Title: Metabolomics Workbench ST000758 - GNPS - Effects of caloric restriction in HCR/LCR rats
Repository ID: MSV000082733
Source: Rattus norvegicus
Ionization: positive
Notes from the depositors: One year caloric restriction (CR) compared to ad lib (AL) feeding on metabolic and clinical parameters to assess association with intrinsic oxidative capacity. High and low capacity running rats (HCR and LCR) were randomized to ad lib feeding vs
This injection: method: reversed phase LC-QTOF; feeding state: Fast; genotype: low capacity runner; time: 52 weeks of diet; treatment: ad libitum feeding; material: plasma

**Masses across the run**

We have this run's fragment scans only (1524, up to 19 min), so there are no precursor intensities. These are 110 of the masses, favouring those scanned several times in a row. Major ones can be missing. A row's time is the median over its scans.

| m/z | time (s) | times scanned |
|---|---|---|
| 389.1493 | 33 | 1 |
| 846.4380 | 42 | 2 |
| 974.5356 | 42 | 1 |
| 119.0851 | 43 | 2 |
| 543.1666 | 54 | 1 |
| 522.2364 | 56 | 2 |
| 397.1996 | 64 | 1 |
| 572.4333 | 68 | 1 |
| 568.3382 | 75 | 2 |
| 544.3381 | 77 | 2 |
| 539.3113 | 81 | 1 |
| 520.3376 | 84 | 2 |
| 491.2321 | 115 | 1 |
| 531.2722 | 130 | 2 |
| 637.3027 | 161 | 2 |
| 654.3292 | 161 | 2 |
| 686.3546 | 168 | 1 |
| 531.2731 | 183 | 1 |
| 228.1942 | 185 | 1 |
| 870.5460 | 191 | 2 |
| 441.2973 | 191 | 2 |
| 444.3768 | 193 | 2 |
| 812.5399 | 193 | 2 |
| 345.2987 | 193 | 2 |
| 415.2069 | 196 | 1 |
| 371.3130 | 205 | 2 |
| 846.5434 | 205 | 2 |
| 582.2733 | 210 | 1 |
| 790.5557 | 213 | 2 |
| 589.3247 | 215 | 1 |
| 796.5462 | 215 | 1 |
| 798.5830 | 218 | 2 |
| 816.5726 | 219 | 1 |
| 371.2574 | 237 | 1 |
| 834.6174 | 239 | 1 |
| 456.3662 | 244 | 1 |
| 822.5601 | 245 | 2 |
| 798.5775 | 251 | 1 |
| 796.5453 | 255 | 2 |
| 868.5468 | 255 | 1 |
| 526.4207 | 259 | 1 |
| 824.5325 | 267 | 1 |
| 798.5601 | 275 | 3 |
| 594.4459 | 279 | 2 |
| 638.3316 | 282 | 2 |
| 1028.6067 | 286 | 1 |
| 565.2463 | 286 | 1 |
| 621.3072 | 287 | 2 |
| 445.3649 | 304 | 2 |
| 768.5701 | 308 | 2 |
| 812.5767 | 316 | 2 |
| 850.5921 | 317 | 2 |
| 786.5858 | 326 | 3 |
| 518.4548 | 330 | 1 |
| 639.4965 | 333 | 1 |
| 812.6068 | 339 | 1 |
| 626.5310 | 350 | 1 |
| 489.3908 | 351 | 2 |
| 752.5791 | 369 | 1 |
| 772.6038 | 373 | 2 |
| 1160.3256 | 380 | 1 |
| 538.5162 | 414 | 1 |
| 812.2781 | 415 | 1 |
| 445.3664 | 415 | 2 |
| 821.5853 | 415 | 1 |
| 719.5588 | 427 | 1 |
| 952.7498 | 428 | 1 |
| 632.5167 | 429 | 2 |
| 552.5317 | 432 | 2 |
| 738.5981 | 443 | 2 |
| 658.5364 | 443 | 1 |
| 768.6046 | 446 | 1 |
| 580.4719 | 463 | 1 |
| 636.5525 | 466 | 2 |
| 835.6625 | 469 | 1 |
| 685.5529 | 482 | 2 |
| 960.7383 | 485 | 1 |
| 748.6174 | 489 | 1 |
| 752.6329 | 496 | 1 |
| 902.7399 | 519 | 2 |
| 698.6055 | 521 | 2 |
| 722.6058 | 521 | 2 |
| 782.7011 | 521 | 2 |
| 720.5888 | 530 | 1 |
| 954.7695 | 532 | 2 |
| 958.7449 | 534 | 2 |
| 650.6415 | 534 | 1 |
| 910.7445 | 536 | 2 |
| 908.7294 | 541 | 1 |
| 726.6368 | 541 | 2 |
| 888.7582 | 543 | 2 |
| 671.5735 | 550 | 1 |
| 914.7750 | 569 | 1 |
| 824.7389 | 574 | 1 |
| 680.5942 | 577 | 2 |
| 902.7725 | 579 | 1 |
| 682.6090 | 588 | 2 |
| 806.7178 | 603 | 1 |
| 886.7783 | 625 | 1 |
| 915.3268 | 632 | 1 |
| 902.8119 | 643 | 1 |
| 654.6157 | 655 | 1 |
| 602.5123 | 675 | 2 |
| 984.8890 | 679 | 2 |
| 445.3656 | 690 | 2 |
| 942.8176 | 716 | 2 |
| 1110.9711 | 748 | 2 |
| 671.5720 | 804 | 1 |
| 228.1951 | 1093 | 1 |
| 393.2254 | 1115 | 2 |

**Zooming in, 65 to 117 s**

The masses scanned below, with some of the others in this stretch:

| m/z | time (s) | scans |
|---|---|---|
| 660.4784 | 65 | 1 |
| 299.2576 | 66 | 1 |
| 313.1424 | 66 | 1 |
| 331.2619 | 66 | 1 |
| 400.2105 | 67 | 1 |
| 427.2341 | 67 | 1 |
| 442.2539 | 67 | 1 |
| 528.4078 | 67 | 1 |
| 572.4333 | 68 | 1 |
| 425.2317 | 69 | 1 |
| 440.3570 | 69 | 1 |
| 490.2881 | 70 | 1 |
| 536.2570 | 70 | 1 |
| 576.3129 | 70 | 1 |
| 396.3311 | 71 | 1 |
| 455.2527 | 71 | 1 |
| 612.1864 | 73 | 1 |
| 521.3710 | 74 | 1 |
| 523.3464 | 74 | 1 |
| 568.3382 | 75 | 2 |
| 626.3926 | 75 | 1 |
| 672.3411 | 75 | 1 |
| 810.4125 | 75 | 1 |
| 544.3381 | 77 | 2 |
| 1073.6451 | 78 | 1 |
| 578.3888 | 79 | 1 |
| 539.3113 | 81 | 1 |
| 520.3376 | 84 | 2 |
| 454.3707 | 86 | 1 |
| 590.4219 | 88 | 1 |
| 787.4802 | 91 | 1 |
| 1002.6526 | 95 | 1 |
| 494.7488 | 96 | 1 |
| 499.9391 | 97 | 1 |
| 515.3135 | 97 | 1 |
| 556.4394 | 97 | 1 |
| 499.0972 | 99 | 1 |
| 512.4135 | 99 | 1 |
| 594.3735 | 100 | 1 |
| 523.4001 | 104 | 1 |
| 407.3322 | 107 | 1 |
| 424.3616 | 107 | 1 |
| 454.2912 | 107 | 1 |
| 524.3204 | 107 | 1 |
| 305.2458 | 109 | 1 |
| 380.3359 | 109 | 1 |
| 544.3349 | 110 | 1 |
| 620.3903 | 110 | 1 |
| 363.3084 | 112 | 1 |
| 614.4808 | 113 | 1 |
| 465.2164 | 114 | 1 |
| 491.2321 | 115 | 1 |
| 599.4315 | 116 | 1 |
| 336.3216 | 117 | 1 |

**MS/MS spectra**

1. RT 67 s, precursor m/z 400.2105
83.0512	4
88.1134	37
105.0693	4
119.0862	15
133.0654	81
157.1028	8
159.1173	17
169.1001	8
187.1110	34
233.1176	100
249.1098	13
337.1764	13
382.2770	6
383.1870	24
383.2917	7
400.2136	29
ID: Likely formula C23H26O5 ([M+NH4]+, ion C23H30NO5+).
Peak assignments:
- 105.0693 = C8H9+
- 119.0862 = C9H11+
- 133.0654 = C9H9O+
- 159.1173 = C12H15+
- 169.1001 = C13H13+
- 187.1110 = C13H15O+
- 233.1176 = C14H17O3+
- 383.1870 = C23H27O5+
- 400.2136 = C23H30NO5+ precursor

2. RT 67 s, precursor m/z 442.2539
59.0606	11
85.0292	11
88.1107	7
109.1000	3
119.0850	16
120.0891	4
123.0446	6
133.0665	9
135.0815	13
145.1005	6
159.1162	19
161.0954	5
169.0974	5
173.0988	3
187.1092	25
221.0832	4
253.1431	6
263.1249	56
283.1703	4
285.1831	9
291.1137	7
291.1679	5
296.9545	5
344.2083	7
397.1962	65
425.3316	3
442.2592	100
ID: Mass differences fit C2H7N to 397.1962. Fragments with one fitting formula: 135.0815 C9H11O+, 123.0446 C7H7O2+, 119.0850 C9H11+, 85.0292 C4H5O2+, 59.0606 C2H7N2+.

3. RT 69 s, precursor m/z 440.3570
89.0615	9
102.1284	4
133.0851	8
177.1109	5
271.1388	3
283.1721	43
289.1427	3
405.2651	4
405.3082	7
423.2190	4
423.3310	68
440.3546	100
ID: Likely formula C22H46O7 ([M+NH4]+, ion C22H50NO7+). Class: Organooxygen compounds. A better scan would help confirm this.
Peak assignments:
- 133.0851 = C6H13O3+
- 177.1109 = C8H17O4+
- 423.3310 = C22H47O7+
- 440.3546 = C22H50NO7+ precursor
Candidates for C22H46O7 [M+NH4]+, with the chance of each:
- CCCCCCCCCCOCCOCCOCCOCCOCCOCCO (0.39)
- CC(C)CCCCCCCOCCOCCOCCOCCOCCOCCO (0.04)
- CCC(C)CCCCCCOCCOCCOCCOCCOCCOCCO (in silico) (0.03)
- something else (0.54)

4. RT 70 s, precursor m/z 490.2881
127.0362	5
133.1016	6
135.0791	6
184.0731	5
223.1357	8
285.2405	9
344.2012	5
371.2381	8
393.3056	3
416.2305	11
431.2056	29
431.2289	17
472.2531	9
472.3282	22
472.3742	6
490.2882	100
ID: The ion is C22H46NNaO7P+. A better scan would help confirm this.

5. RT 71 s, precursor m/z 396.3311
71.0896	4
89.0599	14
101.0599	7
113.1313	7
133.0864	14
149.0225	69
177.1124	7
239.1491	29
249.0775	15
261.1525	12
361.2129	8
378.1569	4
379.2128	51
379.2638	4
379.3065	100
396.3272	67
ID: Mass differences fit NH3 to 379.3065. Fragments with one fitting formula: 133.0864 C6H13O3+, 113.1313 C8H17+, 89.0599 C4H9O2+.

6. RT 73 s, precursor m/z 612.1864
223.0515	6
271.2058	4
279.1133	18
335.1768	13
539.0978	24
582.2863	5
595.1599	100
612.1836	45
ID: Mass differences fit NH3 to 595.1599. Ranked ion formulas (unconfirmed): C22H34N3O17+ 0.68. If C22H34N3O17+: assigned ions: 595.1599 C22H31N2O17+, 539.0978 C18H23N2O17+, 335.1768 C21H23N2O2+, 279.1133 C17H15N2O2+, 271.2058 C19H27O+, 223.0515 C13H7N2O2+.

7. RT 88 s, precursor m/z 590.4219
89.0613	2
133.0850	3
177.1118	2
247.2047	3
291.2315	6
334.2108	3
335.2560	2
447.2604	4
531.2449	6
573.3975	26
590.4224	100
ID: [M+NH4]+ of C31H56O9; a weak lead is CCCCCCCCCc1ccc(OCCOCCOCCOCCOCCOCCOCCOCCO)cc1 or something close to it. Class: Phenol ethers.
Peak assignments:
- 247.2047 = C17H27O+
- 291.2315 = C19H31O2+
- 447.2604 = C22H39O9+
- 573.3975 = C31H57O9+
- 590.4224 = C31H60NO9+ precursor
Candidates for C31H56O9 [M+NH4]+, with the chance of each:
- CCCCCCCCCc1ccc(OCCOCCOCCOCCOCCOCCOCCOCCO)cc1 (0.43)
- CCCCCCC(C)(C)c1ccc(OCCOCCOCCOCCOCCOCCOCCOCCO)cc1 (0.11)
- CCCCC(CCCC)c1ccc(OCCOCCOCCOCCOCCOCCOCCOCCO)cc1 (0.04)
- CCC(C)CCC(CC)c1ccc(OCCOCCOCCOCCOCCOCCOCCOCCO)cc1 (0.04)
- something else (0.38)

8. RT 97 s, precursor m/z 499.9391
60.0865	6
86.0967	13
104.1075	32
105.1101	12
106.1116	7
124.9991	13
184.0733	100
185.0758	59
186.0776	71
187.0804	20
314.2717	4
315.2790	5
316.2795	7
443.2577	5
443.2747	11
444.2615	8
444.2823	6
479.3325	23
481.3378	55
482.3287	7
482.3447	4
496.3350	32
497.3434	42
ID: Fragments with one fitting formula: 104.1075 C5H14NO+, 86.0967 C5H12N+. Commonly read as 104.1075 (choline), though other structures fit.

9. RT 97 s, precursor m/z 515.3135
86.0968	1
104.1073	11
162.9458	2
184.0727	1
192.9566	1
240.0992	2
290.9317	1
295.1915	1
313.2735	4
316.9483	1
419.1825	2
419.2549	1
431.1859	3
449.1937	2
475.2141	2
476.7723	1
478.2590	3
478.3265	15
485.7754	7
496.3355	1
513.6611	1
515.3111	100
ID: Fragments with one fitting formula: 104.1073 C5H14NO+, 86.0968 C5H12N+. Commonly read as 104.1073 (choline), though other structures fit.

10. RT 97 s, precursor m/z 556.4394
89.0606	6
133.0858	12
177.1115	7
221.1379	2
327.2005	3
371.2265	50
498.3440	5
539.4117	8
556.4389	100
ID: [M+NH4]+ of C28H58O9; probably Octaethylene glycol monododecyl ether, CCCCCCCCCCCCOCCOCCOCCOCCOCCOCCOCCOCCO or a near isomer. Class: Organooxygen compounds.
Peak assignments:
- 89.0606 = C4H9O2+
- 133.0858 = C6H13O3+
- 177.1115 = C8H17O4+
- 221.1379 = C10H21O5+
- 327.2005 = C14H31O8+
- 371.2265 = C16H35O9+
- 539.4117 = C28H59O9+
- 556.4389 = C28H62NO9+ precursor

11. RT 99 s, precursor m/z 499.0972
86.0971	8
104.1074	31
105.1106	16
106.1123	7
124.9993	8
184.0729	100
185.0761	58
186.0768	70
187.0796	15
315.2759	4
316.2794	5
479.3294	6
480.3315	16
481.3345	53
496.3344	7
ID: Fragments with one fitting formula: 104.1074 C5H14NO+, 86.0971 C5H12N+. Commonly read as 104.1074 (choline), though other structures fit.

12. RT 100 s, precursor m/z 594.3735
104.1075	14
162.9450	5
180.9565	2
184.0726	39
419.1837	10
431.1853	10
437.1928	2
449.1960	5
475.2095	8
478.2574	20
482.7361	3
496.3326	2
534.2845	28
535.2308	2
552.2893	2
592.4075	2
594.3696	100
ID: A weak lead: PC 21:1;O, C29H56NO9P, [M+H]+.
Peak assignments:
- 104.1075 = C5H14NO+
- 184.0726 = C5H15NO4P+
- 437.1928 = C19H34O9P+
- 478.2574 = C22H41NO8P+
- 594.3696 = C29H57NO9P+ precursor

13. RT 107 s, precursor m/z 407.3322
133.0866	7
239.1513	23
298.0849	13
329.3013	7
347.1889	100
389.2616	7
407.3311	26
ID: Best ion formula, uncertain: C22H47O6+. A better scan would help confirm this. Some main peaks are unassigned, so the spectrum may be mixed.

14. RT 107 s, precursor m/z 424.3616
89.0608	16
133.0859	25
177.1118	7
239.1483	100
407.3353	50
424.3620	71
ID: [M+NH4]+ of C22H46O6; probably Laureth-5, CCCCCCCCCCCCOCCOCCOCCOCCOCCO or a near isomer. Class: Organooxygen compounds.
Peak assignments:
- 239.1483 = C10H23O6+
- 407.3353 = C22H47O6+
- 424.3620 = C22H50NO6+ precursor

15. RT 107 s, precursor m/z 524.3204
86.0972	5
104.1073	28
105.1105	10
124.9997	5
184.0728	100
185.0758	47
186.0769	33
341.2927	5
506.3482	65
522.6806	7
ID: Fragments with one fitting formula: 104.1073 C5H14NO+, 86.0972 C5H12N+. Commonly read as 104.1073 (choline), though other structures fit.

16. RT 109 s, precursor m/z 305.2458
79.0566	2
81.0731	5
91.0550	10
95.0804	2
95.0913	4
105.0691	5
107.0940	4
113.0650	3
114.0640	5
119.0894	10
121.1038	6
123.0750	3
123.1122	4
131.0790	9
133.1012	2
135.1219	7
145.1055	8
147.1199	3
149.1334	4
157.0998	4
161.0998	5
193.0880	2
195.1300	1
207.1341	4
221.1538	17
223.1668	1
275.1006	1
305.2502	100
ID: The ion is C20H33O2+.

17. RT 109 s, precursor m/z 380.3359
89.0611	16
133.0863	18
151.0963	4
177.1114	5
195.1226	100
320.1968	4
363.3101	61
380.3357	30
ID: [M+NH4]+ of C20H42O5; probably 3,6,9,12-Tetraoxatetracosan-1-ol, CCCCCCCCCCCCOCCOCCOCCOCCO or a near isomer. Class: Organooxygen compounds.
Peak assignments:
- 151.0963 = C6H15O4+
- 195.1226 = C8H19O5+
- 363.3101 = C20H43O5+
- 380.3357 = C20H46NO5+ precursor

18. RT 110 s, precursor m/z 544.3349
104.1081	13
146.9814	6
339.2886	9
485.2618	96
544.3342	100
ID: Likely formula C26H52NO7P ([M+Na]+, ion C26H52NNaO7P+). Class: Glycerophospholipids. A better scan would help confirm this.
Peak assignments:
- 104.1081 = C5H14NO+
- 146.9814 = C2H5NaO4P+
- 485.2618 = C23H43NaO7P+
- 544.3342 = C26H52NNaO7P+ precursor

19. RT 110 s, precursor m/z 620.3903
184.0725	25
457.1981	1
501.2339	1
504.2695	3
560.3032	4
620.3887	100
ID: Best ion formula, uncertain: C31H59NO9P+. Class: Glycerophospholipids.
Peak assignments:
- 184.0725 = C5H15NO4P+
- 504.2695 = C24H43NO8P+
- 620.3887 = C31H59NO9P+ precursor

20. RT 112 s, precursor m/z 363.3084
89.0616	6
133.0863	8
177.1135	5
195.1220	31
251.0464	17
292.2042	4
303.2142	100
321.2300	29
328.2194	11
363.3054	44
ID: Appears at about the same time as scan 17, and the two masses fit one molecule, C20H42O5, as [M+NH4]+ there and [M+H]+ here. So this ion is probably C20H43O5+.

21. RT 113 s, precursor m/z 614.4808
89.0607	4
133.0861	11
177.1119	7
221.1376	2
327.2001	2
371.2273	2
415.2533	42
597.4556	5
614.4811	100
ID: Likely formula C31H64O10 ([M+NH4]+, ion C31H68NO10+).
Peak assignments:
- 89.0607 = C4H9O2+
- 133.0861 = C6H13O3+
- 177.1119 = C8H17O4+
- 221.1376 = C10H21O5+
- 327.2001 = C14H31O8+
- 371.2273 = C16H35O9+
- 415.2533 = C18H39O10+
- 597.4556 = C31H65O10+
- 614.4811 = C31H68NO10+ precursor
Candidates for C31H64O10 [M+NH4]+, with the chance of each:
- CCCCCCCCCCCCCOCCOCCOCCOCCOCCOCCOCCOCCOCCO (0.05)
- CCCCCCCC(CCCCC)OCCOCCOCCOCCOCCOCCOCCOCCOCCO (0.05)
- CCCCCCCCCCCC(C)OCCOCCOCCOCCOCCOCCOCCOCCOCCO (in silico) (0.03)
- something else (0.87)

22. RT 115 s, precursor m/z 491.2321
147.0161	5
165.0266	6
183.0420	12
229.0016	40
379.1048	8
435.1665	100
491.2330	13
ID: Best ion formula, uncertain: C23H41O7P2+. Class: Benzene and substituted derivatives.
Peak assignments:
- 229.0016 = C5H11O6P2+
- 379.1048 = C15H25O7P2+
- 435.1665 = C19H33O7P2+
- 491.2330 = C23H41O7P2+ precursor

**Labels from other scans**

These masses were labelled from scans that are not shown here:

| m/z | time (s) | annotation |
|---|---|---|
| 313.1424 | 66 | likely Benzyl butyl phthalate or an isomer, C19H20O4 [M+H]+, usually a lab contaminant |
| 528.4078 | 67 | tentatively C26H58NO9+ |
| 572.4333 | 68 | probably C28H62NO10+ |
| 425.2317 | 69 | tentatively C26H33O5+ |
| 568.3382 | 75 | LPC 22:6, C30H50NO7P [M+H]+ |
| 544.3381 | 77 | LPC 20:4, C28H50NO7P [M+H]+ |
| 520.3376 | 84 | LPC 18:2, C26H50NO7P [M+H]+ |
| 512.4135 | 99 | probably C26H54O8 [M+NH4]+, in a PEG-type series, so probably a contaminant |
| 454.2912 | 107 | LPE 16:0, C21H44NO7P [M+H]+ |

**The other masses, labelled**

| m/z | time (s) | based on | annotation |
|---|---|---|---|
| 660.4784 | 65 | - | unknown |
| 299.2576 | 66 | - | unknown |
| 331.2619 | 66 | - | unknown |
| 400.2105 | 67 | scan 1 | probably C23H26O5 [M+NH4]+ |
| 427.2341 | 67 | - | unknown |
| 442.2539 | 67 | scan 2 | unknown |
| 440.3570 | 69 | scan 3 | probably C22H46O7 [M+NH4]+ |
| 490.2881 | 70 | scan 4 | probably C22H46NNaO7P+ |
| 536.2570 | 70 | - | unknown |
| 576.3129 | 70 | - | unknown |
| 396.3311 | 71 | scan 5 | unknown |
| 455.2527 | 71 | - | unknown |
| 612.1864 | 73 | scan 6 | unknown |
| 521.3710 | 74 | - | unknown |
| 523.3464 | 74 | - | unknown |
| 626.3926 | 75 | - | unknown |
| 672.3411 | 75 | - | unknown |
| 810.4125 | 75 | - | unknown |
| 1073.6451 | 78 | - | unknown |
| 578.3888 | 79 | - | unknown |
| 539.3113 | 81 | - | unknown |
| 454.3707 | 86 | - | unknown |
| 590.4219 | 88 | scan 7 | tentatively CCCCCCCCCc1ccc(OCCOCCOCCOCCOCCOCCOCCOCCO)cc1 or an isomer, C31H56O9 [M+NH4]+, usually a lab contaminant |
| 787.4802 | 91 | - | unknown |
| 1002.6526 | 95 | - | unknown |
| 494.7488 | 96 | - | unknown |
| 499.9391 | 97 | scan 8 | unknown |
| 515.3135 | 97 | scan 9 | unknown |
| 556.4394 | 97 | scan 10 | likely Octaethylene glycol monododecyl ether or an isomer, C28H58O9 [M+NH4]+, usually a lab contaminant |
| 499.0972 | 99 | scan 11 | unknown |
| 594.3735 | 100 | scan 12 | tentatively PC 21:1;O, C29H56NO9P [M+H]+ |
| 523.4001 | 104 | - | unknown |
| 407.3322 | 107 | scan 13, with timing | probably [M+H]+ of the molecule that gives 424.3616 (likely Laureth-5 or an isomer), usually a lab contaminant |
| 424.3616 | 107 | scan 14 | likely Laureth-5 or an isomer, C22H46O6 [M+NH4]+, usually a lab contaminant |
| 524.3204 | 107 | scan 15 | unknown |
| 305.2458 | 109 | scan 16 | probably C20H33O2+ |
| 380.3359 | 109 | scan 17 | likely 3,6,9,12-Tetraoxatetracosan-1-ol or an isomer, C20H42O5 [M+NH4]+, usually a lab contaminant |
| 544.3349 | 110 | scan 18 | probably C26H52NO7P [M+Na]+ |
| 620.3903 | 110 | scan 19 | tentatively C31H59NO9P+ |
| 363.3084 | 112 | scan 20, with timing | probably [M+H]+ of the molecule that gives 380.3359 (likely 3,6,9,12-Tetraoxatetracosan-1-ol or an isomer), usually a lab contaminant |
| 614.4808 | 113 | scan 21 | probably C31H64O10 [M+NH4]+, in a PEG-type series, so probably a contaminant |
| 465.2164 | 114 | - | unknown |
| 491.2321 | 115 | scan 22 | tentatively C23H41O7P2+ |
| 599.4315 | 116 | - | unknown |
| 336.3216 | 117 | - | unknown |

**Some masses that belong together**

- At 107 s, 2 masses probably come from one molecule, likely Laureth-5 or an isomer (C22H46O6), usually a lab contaminant: 424.3616 [M+NH4]+ and 407.3322 [M+H]+.
- At 109 s, 2 masses probably come from one molecule, likely 3,6,9,12-Tetraoxatetracosan-1-ol or an isomer (C20H42O5), usually a lab contaminant: 380.3359 [M+NH4]+ and 363.3084 [M+H]+.